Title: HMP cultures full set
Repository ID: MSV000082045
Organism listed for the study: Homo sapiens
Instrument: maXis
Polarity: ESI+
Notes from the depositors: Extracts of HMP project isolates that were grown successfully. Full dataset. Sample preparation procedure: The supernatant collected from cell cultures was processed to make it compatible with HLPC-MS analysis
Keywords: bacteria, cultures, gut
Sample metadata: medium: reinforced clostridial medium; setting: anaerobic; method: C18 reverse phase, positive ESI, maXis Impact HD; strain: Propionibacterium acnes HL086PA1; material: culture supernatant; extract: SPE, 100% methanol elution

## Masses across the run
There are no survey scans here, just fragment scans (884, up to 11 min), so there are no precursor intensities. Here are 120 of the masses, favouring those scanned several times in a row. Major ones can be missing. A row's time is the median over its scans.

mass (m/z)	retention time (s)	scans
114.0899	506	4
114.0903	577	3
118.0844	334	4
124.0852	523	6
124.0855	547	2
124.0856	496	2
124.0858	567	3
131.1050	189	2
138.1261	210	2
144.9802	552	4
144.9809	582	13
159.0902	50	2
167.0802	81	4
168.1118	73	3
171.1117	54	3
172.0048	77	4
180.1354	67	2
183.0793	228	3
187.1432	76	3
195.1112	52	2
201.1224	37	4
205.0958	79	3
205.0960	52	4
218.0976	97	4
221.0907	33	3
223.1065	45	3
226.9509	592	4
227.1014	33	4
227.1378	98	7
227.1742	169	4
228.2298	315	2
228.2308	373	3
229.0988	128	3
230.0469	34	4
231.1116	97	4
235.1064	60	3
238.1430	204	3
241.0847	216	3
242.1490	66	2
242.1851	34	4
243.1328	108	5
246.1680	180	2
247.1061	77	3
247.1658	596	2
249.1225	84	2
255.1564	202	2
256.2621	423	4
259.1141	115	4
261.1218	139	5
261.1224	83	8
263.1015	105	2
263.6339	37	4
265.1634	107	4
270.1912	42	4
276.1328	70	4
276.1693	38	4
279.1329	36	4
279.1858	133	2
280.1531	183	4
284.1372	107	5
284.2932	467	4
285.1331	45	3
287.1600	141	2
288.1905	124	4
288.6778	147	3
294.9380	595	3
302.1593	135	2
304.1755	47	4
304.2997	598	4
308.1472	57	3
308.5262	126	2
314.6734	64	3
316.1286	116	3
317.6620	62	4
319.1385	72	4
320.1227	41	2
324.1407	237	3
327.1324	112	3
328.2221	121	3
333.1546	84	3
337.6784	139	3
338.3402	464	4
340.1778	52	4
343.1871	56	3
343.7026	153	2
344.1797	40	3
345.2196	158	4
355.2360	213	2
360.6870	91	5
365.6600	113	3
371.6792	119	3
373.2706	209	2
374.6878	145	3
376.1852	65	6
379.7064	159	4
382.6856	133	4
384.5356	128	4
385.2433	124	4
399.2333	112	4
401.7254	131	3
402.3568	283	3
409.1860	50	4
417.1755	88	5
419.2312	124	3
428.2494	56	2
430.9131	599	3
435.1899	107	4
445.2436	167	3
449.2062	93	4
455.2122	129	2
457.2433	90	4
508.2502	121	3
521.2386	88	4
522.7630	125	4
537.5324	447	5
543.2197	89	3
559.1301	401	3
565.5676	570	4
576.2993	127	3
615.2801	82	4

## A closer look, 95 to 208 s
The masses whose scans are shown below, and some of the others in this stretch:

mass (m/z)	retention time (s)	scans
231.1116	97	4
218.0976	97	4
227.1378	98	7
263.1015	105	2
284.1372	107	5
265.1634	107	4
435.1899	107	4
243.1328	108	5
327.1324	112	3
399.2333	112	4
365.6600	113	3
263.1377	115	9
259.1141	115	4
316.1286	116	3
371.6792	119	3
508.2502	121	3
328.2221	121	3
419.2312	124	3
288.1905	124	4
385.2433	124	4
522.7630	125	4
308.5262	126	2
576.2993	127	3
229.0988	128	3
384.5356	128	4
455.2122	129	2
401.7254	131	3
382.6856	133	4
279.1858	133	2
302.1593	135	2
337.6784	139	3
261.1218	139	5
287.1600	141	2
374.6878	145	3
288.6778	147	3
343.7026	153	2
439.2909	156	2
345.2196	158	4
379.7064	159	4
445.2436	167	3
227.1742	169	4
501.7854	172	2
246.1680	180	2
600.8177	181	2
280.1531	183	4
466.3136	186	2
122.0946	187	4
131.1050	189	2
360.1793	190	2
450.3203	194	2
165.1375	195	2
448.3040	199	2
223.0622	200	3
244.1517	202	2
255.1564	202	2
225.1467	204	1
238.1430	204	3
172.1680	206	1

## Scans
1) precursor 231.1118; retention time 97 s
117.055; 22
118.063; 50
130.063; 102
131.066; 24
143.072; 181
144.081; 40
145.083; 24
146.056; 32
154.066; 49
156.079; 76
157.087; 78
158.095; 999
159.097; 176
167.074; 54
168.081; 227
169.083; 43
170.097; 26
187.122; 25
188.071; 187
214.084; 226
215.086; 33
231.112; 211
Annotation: Formula C13H14N2O2, ion [M+H]+. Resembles Tetrahydroharman-3-carboxylic acid (c12ccccc1[nH]c1c2CC(C(=O)O)NC1C) but not peak for peak; possibly an isomer. Belongs to Alkaloids and derivatives > Harmala alkaloids.
Annotated peaks: 118.063: C8H8N+ (loss of C5H7NO2); 130.063: C9H8N+ (loss of C4H7NO2); 143.072: C10H9N+•; 144.081: C10H10N+ (loss of C3H5NO2); 156.079: C11H10N+ (loss of C2H5NO2); 158.095: C11H12N+ (loss of C2H3NO2); 168.081: C12H10N+ (loss of CH5NO2); 214.084: C13H12NO2+ (loss of NH3); 231.112: C13H15N2O2+ precursor

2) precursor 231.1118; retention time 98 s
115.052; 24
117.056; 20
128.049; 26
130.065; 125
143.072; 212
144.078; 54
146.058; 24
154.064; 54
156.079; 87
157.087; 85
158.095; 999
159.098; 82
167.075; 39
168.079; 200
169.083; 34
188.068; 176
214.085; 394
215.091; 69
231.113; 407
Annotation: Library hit: Tetrahydroharman-3-carboxylic acid; C13H14N2O2; [M+H]+; CC1NC(C(=O)O)Cc2c1[nH]c1ccccc21. Belongs to Alkaloids and derivatives > Harmala alkaloids.
Annotated peaks: 115.052: C9H7+ (loss of C4H8N2O2); 130.065: C9H8N+ indolylmethyl (quinolinium); 143.072: C10H9N+•; 146.058: C9H8NO+ (loss of C4H7NO); 154.064: C11H8N+ (loss of C2H7NO2); 156.079: C11H10N+ (loss of C2H5NO2); 158.095: C11H12N+ (loss of C2H3NO2); 168.079: C12H10N+ (loss of CH5NO2); 188.068: C11H10NO2+ (loss of C2H5N); 214.085: C13H12NO2+ (loss of NH3); 231.113: C13H15N2O2+ precursor

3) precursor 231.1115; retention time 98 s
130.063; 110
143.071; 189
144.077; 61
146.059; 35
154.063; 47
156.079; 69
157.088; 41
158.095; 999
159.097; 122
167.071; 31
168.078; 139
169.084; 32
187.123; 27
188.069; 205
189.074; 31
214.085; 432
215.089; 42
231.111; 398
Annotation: Tetrahydroharman-3-carboxylic acid, C13H14N2O2, [M+H]+, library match (level 2). SMILES CC1NC(C(=O)O)Cc2c1[nH]c1ccccc21. Compound class: Harmala alkaloids.
Annotated peaks: 130.063: C9H8N+ indolylmethyl (quinolinium); 143.071: C10H9N+•; 146.059: C9H8NO+ (loss of C4H7NO); 154.063: C11H8N+ (loss of C2H7NO2); 156.079: C11H10N+ (loss of C2H5NO2); 158.095: C11H12N+ (loss of C2H3NO2); 187.123: C12H15N2+ (loss of CO2); 188.069: C11H10NO2+ (loss of C2H5N); 214.085: C13H12NO2+ (loss of NH3); 231.111: C13H15N2O2+ precursor

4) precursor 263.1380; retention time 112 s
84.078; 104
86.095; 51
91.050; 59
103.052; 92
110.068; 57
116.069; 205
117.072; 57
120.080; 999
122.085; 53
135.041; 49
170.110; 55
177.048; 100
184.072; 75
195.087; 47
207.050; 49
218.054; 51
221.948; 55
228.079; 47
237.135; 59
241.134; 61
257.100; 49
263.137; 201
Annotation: Likely formula C14H18N2O3 ([M+H]+, ion C14H19N2O3+). Class: Carboxylic acids and derivatives.
Annotated peaks: 86.095: C5H12N+ (loss of C9H7NO3); 91.050: C2H7N2O2+ (loss of C12H12O); 103.052: C8H7+ (loss of C6H12N2O3); 116.069: C5H10NO2+ (loss of C9H9NO); 120.080: C8H10N+ (loss of C6H9NO3); 263.137: C14H19N2O3+ precursor

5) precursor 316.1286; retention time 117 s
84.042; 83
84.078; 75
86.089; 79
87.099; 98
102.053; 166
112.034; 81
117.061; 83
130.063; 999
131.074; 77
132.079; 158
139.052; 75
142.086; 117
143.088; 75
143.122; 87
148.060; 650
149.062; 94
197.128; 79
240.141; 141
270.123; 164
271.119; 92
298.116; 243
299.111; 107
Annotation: Likely formula C16H17N3O4 ([M+H]+, ion C16H18N3O4+).
Annotated peaks: 102.053: C4H8NO2+; 130.063: C9H8N+ (loss of C7H10N2O4); 132.079: C9H10N+ (loss of C7H8N2O4); 142.086: C7H12NO2+ (loss of C9H6N2O2); 148.060: C5H10NO4+ (loss of C11H8N2); 270.123: C15H16N3O2+ (loss of CH2O2); 298.116: C16H16N3O3+ (loss of H2O)

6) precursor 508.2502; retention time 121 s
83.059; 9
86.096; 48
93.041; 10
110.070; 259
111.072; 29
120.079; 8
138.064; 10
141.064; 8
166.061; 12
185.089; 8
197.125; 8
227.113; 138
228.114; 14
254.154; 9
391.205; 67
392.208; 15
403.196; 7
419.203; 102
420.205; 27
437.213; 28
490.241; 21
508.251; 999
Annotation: Likely formula C22H33N7O7 ([M+H]+, ion C22H34N7O7+). Class: Polypeptides.
Chance of each structure for C22H33N7O7 [M+H]+: CCC(C)C(NC(=O)CNC(=O)C1CCC(=O)N1)C(=O)NC(Cc1cnc[nH]1)C(=O)NC(C)C(=O)O (in silico), p=0.21; none of these, p=0.79
Annotated peaks: 86.096: C5H12N+; 110.070: C5H8N3+; 166.061: C7H8N3O2+; 227.113: C9H15N4O3+; 391.205: C18H27N6O4+ (loss of C4H7NO3); 437.213: C19H29N6O6+ (loss of C3H5NO); 508.251: C22H34N7O7+ precursor

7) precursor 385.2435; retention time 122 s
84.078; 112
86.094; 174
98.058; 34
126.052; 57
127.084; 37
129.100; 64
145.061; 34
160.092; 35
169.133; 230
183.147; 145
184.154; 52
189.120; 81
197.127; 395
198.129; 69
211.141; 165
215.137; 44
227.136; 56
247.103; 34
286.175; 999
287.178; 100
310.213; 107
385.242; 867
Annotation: Likely formula C18H32N4O5 ([M+H]+, ion C18H33N4O5+). Class: Polypeptides.
Chance of each structure for C18H32N4O5 [M+H]+: CC(C)CC(NC(=O)C1CCCN1C(=O)C(N)C(C)C)C(=O)NCC(=O)O (in silico), p=0.15; CCC(C)C(NC(=O)C1CCCN1C(=O)C(N)C(C)C)C(=O)NCC(=O)O (in silico), p=0.04; none of these, p=0.81
Annotated peaks: 169.133: C9H17N2O+; 183.147: C10H19N2O+; 197.127: C10H17N2O2+ (loss of C8H16N2O3); 215.137: C10H19N2O3+ (loss of C8H14N2O2); 227.136: C11H19N2O3+ (loss of C7H14N2O2); 385.242: C18H33N4O5+ precursor

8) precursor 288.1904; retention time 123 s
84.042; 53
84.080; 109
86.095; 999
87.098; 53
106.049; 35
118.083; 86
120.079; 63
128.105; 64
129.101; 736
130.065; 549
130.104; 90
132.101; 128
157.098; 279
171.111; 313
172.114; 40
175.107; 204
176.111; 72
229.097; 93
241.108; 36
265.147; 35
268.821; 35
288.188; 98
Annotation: Likely formula C13H25N3O4 ([M+H]+, ion C13H26N3O4+).
Chance of each structure for C13H25N3O4 [M+H]+: Gly-Val-Leu, CC(C)CC(NC(=O)C(NC(=O)CN)C(C)C)C(=O)O, p=0.10; Gly-Leu-Val, CC(C)CC(NC(=O)CN)C(=O)NC(C(=O)O)C(C)C, p=0.08; Leu-Gly-Val, CC(C)CC(N)C(=O)NCC(=O)NC(C(=O)O)C(C)C, p=0.07; Gly-Ile-Val, CCC(C)C(NC(=O)CN)C(=O)NC(C(=O)O)C(C)C, p=0.06; Gly-Val-Ile, CCC(C)C(NC(=O)C(NC(=O)CN)C(C)C)C(=O)O, p=0.05; none of these, p=0.64
Annotated peaks: 84.080: C5H10N+; 86.095: C5H12N+; 120.079: C8H10N+; 129.101: C6H13N2O+ (loss of C7H13NO3); 130.065: C9H8N+; 132.101: C6H14NO2+ (loss of C7H12N2O2); 171.111: C8H15N2O2+ (loss of C5H11NO2); 175.107: C7H15N2O3+ (loss of C6H11NO); 288.188: C13H26N3O4+ precursor

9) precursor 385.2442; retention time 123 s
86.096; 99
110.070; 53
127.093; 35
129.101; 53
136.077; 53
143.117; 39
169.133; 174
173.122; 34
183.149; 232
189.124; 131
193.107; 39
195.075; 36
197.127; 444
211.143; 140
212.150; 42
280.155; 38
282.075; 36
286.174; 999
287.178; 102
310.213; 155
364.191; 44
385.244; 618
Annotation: Likely formula C18H32N4O5 ([M+H]+, ion C18H33N4O5+). Class: Polypeptides.
Chance of each structure for C18H32N4O5 [M+H]+: CC(C)CC(NC(=O)C1CCCN1C(=O)C(N)C(C)C)C(=O)NCC(=O)O (in silico), p=0.15; CCC(C)C(NC(=O)C1CCCN1C(=O)C(N)C(C)C)C(=O)NCC(=O)O (in silico), p=0.04; none of these, p=0.81
Annotated peaks: 86.096: C5H12N+; 110.070: C5H8N3+; 129.101: C6H13N2O+; 169.133: C9H17N2O+; 183.149: C10H19N2O+; 189.124: C11H15N3+•; 197.127: C10H17N2O2+ (loss of C8H16N2O3); 211.143: C11H19N2O2+ (loss of C7H14N2O3); 286.174: C13H24N3O4+ (loss of C5H9NO); 385.244: C18H33N4O5+ precursor

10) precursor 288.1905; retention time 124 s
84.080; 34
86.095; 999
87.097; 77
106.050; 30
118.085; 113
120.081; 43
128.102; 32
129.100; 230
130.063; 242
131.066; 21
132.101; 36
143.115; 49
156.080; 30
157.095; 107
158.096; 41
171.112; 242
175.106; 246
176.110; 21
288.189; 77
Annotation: Likely formula C13H25N3O4 ([M+H]+, ion C13H26N3O4+).
Chance of each structure for C13H25N3O4 [M+H]+: Gly-Val-Leu, CC(C)CC(NC(=O)C(NC(=O)CN)C(C)C)C(=O)O, p=0.10; Gly-Leu-Val, CC(C)CC(NC(=O)CN)C(=O)NC(C(=O)O)C(C)C, p=0.08; Leu-Gly-Val, CC(C)CC(N)C(=O)NCC(=O)NC(C(=O)O)C(C)C, p=0.07; Gly-Ile-Val, CCC(C)C(NC(=O)CN)C(=O)NC(C(=O)O)C(C)C, p=0.06; Gly-Val-Ile, CCC(C)C(NC(=O)C(NC(=O)CN)C(C)C)C(=O)O, p=0.05; none of these, p=0.64
Annotated peaks: 86.095: C5H12N+; 118.085: C5H12NO2+ (loss of C8H14N2O2); 120.081: C8H10N+; 129.100: C6H13N2O+ (loss of C7H13NO3); 130.063: C9H8N+; 157.095: C7H13N2O2+ (loss of C6H13NO2); 171.112: C8H15N2O2+ (loss of C5H11NO2); 175.106: C7H15N2O3+ (loss of C6H11NO); 288.189: C13H26N3O4+ precursor

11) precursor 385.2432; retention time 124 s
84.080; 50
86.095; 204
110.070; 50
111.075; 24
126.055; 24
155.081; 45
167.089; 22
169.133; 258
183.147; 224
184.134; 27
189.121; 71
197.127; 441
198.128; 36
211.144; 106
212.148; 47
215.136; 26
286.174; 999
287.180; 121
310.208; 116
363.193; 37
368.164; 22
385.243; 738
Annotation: Likely formula C18H32N4O5 ([M+H]+, ion C18H33N4O5+). Class: Polypeptides.
Chance of each structure for C18H32N4O5 [M+H]+: CC(C)CC(NC(=O)C1CCCN1C(=O)C(N)C(C)C)C(=O)NCC(=O)O (in silico), p=0.15; CCC(C)C(NC(=O)C1CCCN1C(=O)C(N)C(C)C)C(=O)NCC(=O)O (in silico), p=0.04; none of these, p=0.81
Annotated peaks: 84.080: C5H10N+; 86.095: C5H12N+; 110.070: C5H8N3+; 155.081: C7H11N2O2+; 169.133: C9H17N2O+; 183.147: C10H19N2O+; 189.121: C8H17N2O3+ (loss of C10H16N2O2); 197.127: C10H17N2O2+ (loss of C8H16N2O3); 211.144: C11H19N2O2+ (loss of C7H14N2O3); 286.174: C13H24N3O4+ (loss of C5H9NO); 310.208: C16H28N3O3+ (loss of C2H5NO2); 385.243: C18H33N4O5+ precursor

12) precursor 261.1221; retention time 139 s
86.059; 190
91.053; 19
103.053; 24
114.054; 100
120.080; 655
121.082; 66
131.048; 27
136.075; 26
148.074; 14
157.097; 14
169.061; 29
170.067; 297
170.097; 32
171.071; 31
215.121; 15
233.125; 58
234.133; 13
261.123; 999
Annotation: Tentative: cyclo(Phe-4-Hyp) (C14H16N2O3, [M+H]+), O=C1NC(Cc2ccccc2)C(=O)N2CC(O)CC12, or a close isomer. Class: Organic acids and derivatives > Carboxylic acids and derivatives.
Annotated peaks: 103.053: C8H7+ (loss of C6H10N2O3); 114.054: C5H8NO2+ (loss of C9H9NO); 120.080: C8H10N+ (loss of C6H7NO3); 131.048: C9H7O+ (loss of C5H10N2O2); 170.067: C7H10N2O3+•; 233.125: C13H17N2O2+ (loss of CO); 261.123: C14H17N2O3+ precursor

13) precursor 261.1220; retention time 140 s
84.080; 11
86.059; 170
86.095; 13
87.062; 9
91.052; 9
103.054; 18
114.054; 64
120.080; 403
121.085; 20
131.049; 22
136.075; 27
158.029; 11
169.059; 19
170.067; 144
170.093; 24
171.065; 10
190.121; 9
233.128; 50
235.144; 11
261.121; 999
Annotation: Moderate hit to cyclo(Phe-4-Hyp), O=C1NC(Cc2ccccc2)C(=O)N2CC(O)CC12; C14H16N2O3 as [M+H]+. The formula is firmer than the structure. Compound class: Organic acids and derivatives > Carboxylic acids and derivatives.
Annotated peaks: 103.054: C8H7+ (loss of C6H10N2O3); 114.054: C5H8NO2+ (loss of C9H9NO); 120.080: C8H10N+ (loss of C6H7NO3); 131.049: C9H7O+ (loss of C5H10N2O2); 170.067: C7H10N2O3+•; 233.128: C13H17N2O2+ (loss of CO); 261.121: C14H17N2O3+ precursor

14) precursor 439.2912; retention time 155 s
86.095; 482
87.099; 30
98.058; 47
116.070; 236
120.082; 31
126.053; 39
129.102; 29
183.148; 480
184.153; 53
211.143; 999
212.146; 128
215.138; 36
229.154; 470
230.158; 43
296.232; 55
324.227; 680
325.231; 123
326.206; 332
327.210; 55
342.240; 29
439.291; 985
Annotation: Likely formula C22H38N4O5 ([M+H]+, ion C22H39N4O5+). Class: Polypeptides.
Chance of each structure for C22H38N4O5 [M+H]+: CC(C)CC(N)C(=O)N1CCCC1C(=O)NC(CC(C)C)C(=O)N1CCCC1C(=O)O (in silico), p=0.07; CCC(C)C(N)C(=O)N1CCCC1C(=O)NC(CC(C)C)C(=O)N1CCCC1C(=O)O (in silico), p=0.04; CCC(C)C(NC(=O)C1CCCN1C(=O)C(N)CC(C)C)C(=O)N1CCCC1C(=O)O (in silico), p=0.03; none of these, p=0.86
Annotated peaks: 86.095: C5H12N+; 116.070: C5H10NO2+; 183.148: C10H19N2O+; 211.143: C11H19N2O2+; 229.154: C11H21N2O3+; 296.232: C16H30N3O2+ (loss of C6H9NO3); 439.291: C22H39N4O5+ precursor

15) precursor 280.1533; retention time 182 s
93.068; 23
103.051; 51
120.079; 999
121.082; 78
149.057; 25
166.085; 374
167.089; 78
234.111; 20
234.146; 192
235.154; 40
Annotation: The ion is C15H22NO4+. Class: Carboxylic acids and derivatives.
Annotated peaks: 120.079: C8H10N+ (loss of C7H12O4); 166.085: C9H12NO2+ (loss of C6H10O2); 234.146: C14H20NO2+ (loss of CH2O2)

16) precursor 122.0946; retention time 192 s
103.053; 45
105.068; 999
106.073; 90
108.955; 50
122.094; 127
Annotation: The ion is C8H12N+.
Annotated peaks: 105.068: C8H9+ (loss of NH3)

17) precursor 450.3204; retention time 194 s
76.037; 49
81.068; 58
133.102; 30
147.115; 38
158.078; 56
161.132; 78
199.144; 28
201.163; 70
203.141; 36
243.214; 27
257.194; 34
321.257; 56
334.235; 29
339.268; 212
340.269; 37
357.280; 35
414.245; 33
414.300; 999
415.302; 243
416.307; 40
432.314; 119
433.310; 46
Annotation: Level 3: C26H43NO5 | [M+H]+ | Glycoursodeoxycholic acid or isomer | CC(CCC(=O)NCC(=O)O)C1CCC2C3C(O)CC4CC(O)CCC4(C)C3CCC12C Alternative with the same formula: Glycohyodeoxycholic acid (CC(CCC(=O)NCC(=O)O)C1CCC2C3CC(O)C4CC(O)CCC4(C)C3CCC12C). Compound class: Lipids and lipid-like molecules / Steroids and steroid derivatives.
Annotated peaks: 147.115: C11H15+; 161.132: C12H17+; 201.163: C15H21+; 203.141: C14H19O+; 321.257: C24H33+; 339.268: C24H35O+; 414.300: C26H40NO3+ (loss of 2 H2O)

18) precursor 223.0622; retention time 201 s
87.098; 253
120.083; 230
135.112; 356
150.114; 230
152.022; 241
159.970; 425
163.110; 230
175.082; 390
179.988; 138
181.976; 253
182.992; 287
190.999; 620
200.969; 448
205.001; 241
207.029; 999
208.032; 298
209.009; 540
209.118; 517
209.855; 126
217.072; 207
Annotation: Reads as siloxane background ion. This scan alone may not settle the call.

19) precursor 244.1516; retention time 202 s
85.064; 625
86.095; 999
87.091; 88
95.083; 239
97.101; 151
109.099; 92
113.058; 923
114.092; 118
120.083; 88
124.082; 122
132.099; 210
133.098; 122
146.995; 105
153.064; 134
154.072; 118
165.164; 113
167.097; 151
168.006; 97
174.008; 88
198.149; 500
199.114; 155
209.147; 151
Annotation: Small ions: 87.091 C4H11N2+, 86.095 C5H12N+. Commonly read as 86.095 (leucine or isoleucine immonium), though other structures fit. Formula: undetermined. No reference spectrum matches.

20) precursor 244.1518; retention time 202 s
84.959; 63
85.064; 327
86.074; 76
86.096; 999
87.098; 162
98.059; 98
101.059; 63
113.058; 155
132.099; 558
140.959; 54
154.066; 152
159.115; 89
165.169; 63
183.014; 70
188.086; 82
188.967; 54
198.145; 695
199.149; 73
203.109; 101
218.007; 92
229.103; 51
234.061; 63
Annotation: Tentative composition C15H19N2O+. What was isolated is the M+1 isotope of that ion.

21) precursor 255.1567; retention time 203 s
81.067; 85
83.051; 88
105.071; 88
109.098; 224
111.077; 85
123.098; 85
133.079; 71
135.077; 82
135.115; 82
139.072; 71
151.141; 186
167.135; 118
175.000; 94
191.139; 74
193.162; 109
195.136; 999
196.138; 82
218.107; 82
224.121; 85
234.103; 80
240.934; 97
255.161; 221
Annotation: The ion is C12H24NaO4+.
Annotated peaks: 111.077: C5H12NaO+ (loss of C7H12O3); 135.077: C7H12NaO+ (loss of C5H12O3); 135.115: C10H15+; 139.072: C6H12NaO2+ (loss of C6H12O2); 191.139: C11H20NaO+ (loss of CH2O2 + H2O); 195.136: C12H19O2+

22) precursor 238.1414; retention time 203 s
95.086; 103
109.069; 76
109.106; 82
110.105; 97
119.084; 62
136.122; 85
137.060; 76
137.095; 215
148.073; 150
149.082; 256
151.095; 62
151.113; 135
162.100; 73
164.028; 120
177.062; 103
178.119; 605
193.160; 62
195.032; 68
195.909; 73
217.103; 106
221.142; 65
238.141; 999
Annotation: Tentative composition C11H21NNaO3+.
Annotated peaks: 95.086: C7H11+ (loss of C4H10NNaO3); 119.084: C9H11+; 137.095: C9H13O+; 148.073: C7H11NNaO+ (loss of C4H10O2); 178.119: C9H17NNaO+ (loss of C2H4O2); 238.141: C11H21NNaO3+ precursor

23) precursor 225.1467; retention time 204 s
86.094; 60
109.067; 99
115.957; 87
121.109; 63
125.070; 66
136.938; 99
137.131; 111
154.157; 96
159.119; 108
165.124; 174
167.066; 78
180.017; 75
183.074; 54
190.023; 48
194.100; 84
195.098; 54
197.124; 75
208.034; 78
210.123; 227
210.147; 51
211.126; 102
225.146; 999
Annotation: Losses from the precursor: C2H4O2 to 165.124. Formula: undetermined. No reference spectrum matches.

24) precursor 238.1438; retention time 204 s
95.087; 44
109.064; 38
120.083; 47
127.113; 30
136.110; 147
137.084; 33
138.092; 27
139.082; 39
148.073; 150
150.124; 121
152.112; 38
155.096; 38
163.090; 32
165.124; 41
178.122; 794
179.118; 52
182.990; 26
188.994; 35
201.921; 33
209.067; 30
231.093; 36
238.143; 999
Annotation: Likely formula C13H19NO3 ([M+H]+, ion C13H20NO3+). This scan alone may not settle the call.
Annotated peaks: 109.064: C7H9O+ (loss of C6H11NO2); 136.110: C9H14N+ (loss of C4H6O3); 148.073: C9H10NO+ (loss of C4H10O2); 178.122: C11H16NO+ (loss of C2H4O2); 238.143: C13H20NO3+ precursor

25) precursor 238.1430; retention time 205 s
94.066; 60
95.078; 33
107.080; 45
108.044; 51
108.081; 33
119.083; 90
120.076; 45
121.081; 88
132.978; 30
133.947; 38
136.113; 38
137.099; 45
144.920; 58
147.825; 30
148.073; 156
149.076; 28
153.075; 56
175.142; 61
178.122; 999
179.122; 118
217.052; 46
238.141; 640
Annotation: Likely formula C13H19NO3 ([M+H]+, ion C13H20NO3+).
Annotated peaks: 108.044: C6H6NO+ (loss of C7H14O2); 119.083: C9H11+ (loss of C4H9NO3); 148.073: C9H10NO+ (loss of C4H10O2); 178.122: C11H16NO+ (loss of C2H4O2); 238.141: C13H20NO3+ precursor

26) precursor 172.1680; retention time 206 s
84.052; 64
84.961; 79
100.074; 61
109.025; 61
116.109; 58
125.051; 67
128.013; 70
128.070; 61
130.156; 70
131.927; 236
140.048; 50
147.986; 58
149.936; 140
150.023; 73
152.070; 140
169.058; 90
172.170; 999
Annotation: Losses from the precursor: C2H2O to 130.156. Formula: undetermined. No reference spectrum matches.

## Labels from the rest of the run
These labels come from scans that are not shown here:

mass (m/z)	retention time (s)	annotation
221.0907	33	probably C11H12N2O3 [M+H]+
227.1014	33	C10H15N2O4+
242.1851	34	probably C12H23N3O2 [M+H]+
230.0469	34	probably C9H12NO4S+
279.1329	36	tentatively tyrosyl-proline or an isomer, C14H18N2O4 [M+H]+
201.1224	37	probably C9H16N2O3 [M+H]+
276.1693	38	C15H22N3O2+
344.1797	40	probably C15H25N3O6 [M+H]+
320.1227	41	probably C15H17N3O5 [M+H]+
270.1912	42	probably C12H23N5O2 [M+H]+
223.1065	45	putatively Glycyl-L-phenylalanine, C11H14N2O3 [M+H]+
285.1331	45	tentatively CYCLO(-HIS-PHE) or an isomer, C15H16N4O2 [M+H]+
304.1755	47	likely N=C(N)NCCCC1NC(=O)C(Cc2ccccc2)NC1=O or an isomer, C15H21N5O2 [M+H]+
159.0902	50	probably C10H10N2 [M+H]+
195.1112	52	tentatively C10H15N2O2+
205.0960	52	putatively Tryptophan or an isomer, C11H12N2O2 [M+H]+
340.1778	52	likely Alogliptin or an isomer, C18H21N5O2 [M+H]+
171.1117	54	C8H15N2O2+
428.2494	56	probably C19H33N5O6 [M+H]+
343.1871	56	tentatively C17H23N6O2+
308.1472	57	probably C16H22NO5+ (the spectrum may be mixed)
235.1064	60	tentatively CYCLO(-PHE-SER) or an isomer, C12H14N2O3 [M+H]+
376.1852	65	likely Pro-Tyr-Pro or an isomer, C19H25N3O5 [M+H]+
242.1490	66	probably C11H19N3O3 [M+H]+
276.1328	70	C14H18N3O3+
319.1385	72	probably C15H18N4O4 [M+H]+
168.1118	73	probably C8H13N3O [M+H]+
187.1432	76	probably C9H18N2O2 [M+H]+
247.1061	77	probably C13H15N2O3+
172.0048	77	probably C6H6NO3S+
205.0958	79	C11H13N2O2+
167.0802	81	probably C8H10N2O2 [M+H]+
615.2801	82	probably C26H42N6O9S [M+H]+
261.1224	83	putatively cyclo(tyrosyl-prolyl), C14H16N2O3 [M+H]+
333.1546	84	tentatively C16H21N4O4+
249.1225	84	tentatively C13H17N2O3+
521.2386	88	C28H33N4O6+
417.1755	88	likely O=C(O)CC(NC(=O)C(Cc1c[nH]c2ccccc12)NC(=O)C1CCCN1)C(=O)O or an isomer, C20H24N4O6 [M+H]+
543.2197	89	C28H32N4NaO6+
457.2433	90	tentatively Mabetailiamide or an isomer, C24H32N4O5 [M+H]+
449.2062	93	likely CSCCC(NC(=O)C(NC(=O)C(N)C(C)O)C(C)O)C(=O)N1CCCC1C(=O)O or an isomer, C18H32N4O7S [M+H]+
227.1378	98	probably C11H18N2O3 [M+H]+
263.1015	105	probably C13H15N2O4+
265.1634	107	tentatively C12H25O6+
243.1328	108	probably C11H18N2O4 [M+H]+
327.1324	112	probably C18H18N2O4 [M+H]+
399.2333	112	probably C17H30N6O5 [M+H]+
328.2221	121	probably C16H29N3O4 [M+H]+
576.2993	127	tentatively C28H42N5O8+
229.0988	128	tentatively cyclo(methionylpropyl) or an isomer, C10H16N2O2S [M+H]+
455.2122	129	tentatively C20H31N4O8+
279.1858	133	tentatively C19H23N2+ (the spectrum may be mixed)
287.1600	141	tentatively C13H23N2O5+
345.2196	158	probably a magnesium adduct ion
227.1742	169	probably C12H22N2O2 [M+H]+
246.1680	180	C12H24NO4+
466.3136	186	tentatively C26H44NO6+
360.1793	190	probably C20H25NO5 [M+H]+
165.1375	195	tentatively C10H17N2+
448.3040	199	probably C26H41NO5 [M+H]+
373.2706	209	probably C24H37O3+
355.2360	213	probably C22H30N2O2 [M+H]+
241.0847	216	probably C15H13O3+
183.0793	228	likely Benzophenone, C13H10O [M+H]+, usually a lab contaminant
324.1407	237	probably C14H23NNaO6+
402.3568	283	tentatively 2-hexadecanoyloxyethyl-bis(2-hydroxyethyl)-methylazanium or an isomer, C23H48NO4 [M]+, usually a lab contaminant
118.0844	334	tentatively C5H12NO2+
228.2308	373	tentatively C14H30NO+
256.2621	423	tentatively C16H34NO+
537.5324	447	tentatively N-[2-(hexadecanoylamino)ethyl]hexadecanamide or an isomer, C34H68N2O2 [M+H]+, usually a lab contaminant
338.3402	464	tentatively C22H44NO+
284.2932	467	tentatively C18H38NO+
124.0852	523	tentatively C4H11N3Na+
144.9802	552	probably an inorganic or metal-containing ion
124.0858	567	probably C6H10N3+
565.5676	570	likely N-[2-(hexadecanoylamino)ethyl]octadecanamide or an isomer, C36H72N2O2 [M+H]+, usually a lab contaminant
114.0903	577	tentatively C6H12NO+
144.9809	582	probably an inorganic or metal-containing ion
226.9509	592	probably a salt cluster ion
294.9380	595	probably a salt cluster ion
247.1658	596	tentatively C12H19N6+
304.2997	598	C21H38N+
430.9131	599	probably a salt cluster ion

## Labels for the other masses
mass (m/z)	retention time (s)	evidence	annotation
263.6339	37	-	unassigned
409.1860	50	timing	probably [2M+H]+ of the molecule that gives 205.0960 (putatively Tryptophan or an isomer)
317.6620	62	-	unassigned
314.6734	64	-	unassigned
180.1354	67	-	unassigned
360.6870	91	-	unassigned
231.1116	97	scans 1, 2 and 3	putatively Tetrahydroharman-3-carboxylic acid, C13H14N2O2 [M+H]+
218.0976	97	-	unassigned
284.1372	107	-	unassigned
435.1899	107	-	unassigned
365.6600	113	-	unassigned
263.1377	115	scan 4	probably C14H18N2O3 [M+H]+
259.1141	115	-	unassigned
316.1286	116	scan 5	probably C16H17N3O4 [M+H]+
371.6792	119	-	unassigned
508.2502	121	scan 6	probably C22H33N7O7 [M+H]+
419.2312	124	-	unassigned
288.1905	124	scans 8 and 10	probably C13H25N3O4 [M+H]+
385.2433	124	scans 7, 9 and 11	probably C18H32N4O5 [M+H]+
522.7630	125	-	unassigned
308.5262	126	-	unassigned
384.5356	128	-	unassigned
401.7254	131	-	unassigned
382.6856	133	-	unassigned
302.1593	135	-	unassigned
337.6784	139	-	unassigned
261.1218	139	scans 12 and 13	tentatively cyclo(Phe-4-Hyp) or an isomer, C14H16N2O3 [M+H]+
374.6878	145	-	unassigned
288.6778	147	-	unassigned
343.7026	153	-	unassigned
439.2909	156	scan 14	probably C22H38N4O5 [M+H]+
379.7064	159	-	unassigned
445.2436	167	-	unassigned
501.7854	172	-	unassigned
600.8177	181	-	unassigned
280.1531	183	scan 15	C15H22NO4+
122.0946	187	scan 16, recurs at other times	C8H12N+ (perhaps background, or a peak's tail)
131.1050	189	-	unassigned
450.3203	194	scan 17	tentatively Glycoursodeoxycholic acid or an isomer, C26H43NO5 [M+H]+
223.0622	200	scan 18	probably a siloxane background ion
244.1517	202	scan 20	perhaps an isotope peak of C15H19N2O+
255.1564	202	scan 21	C12H24NaO4+
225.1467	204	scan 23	unassigned
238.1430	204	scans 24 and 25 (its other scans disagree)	probably C13H19NO3 [M+H]+
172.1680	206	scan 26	unassigned
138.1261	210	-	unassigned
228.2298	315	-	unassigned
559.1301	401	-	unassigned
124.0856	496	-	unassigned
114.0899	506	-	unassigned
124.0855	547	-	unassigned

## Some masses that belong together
- At 52 s, 2 masses probably come from one molecule, putatively Tryptophan or an isomer (C11H12N2O2): 205.0960 [M+H]+ and 409.1860 [2M+H]+.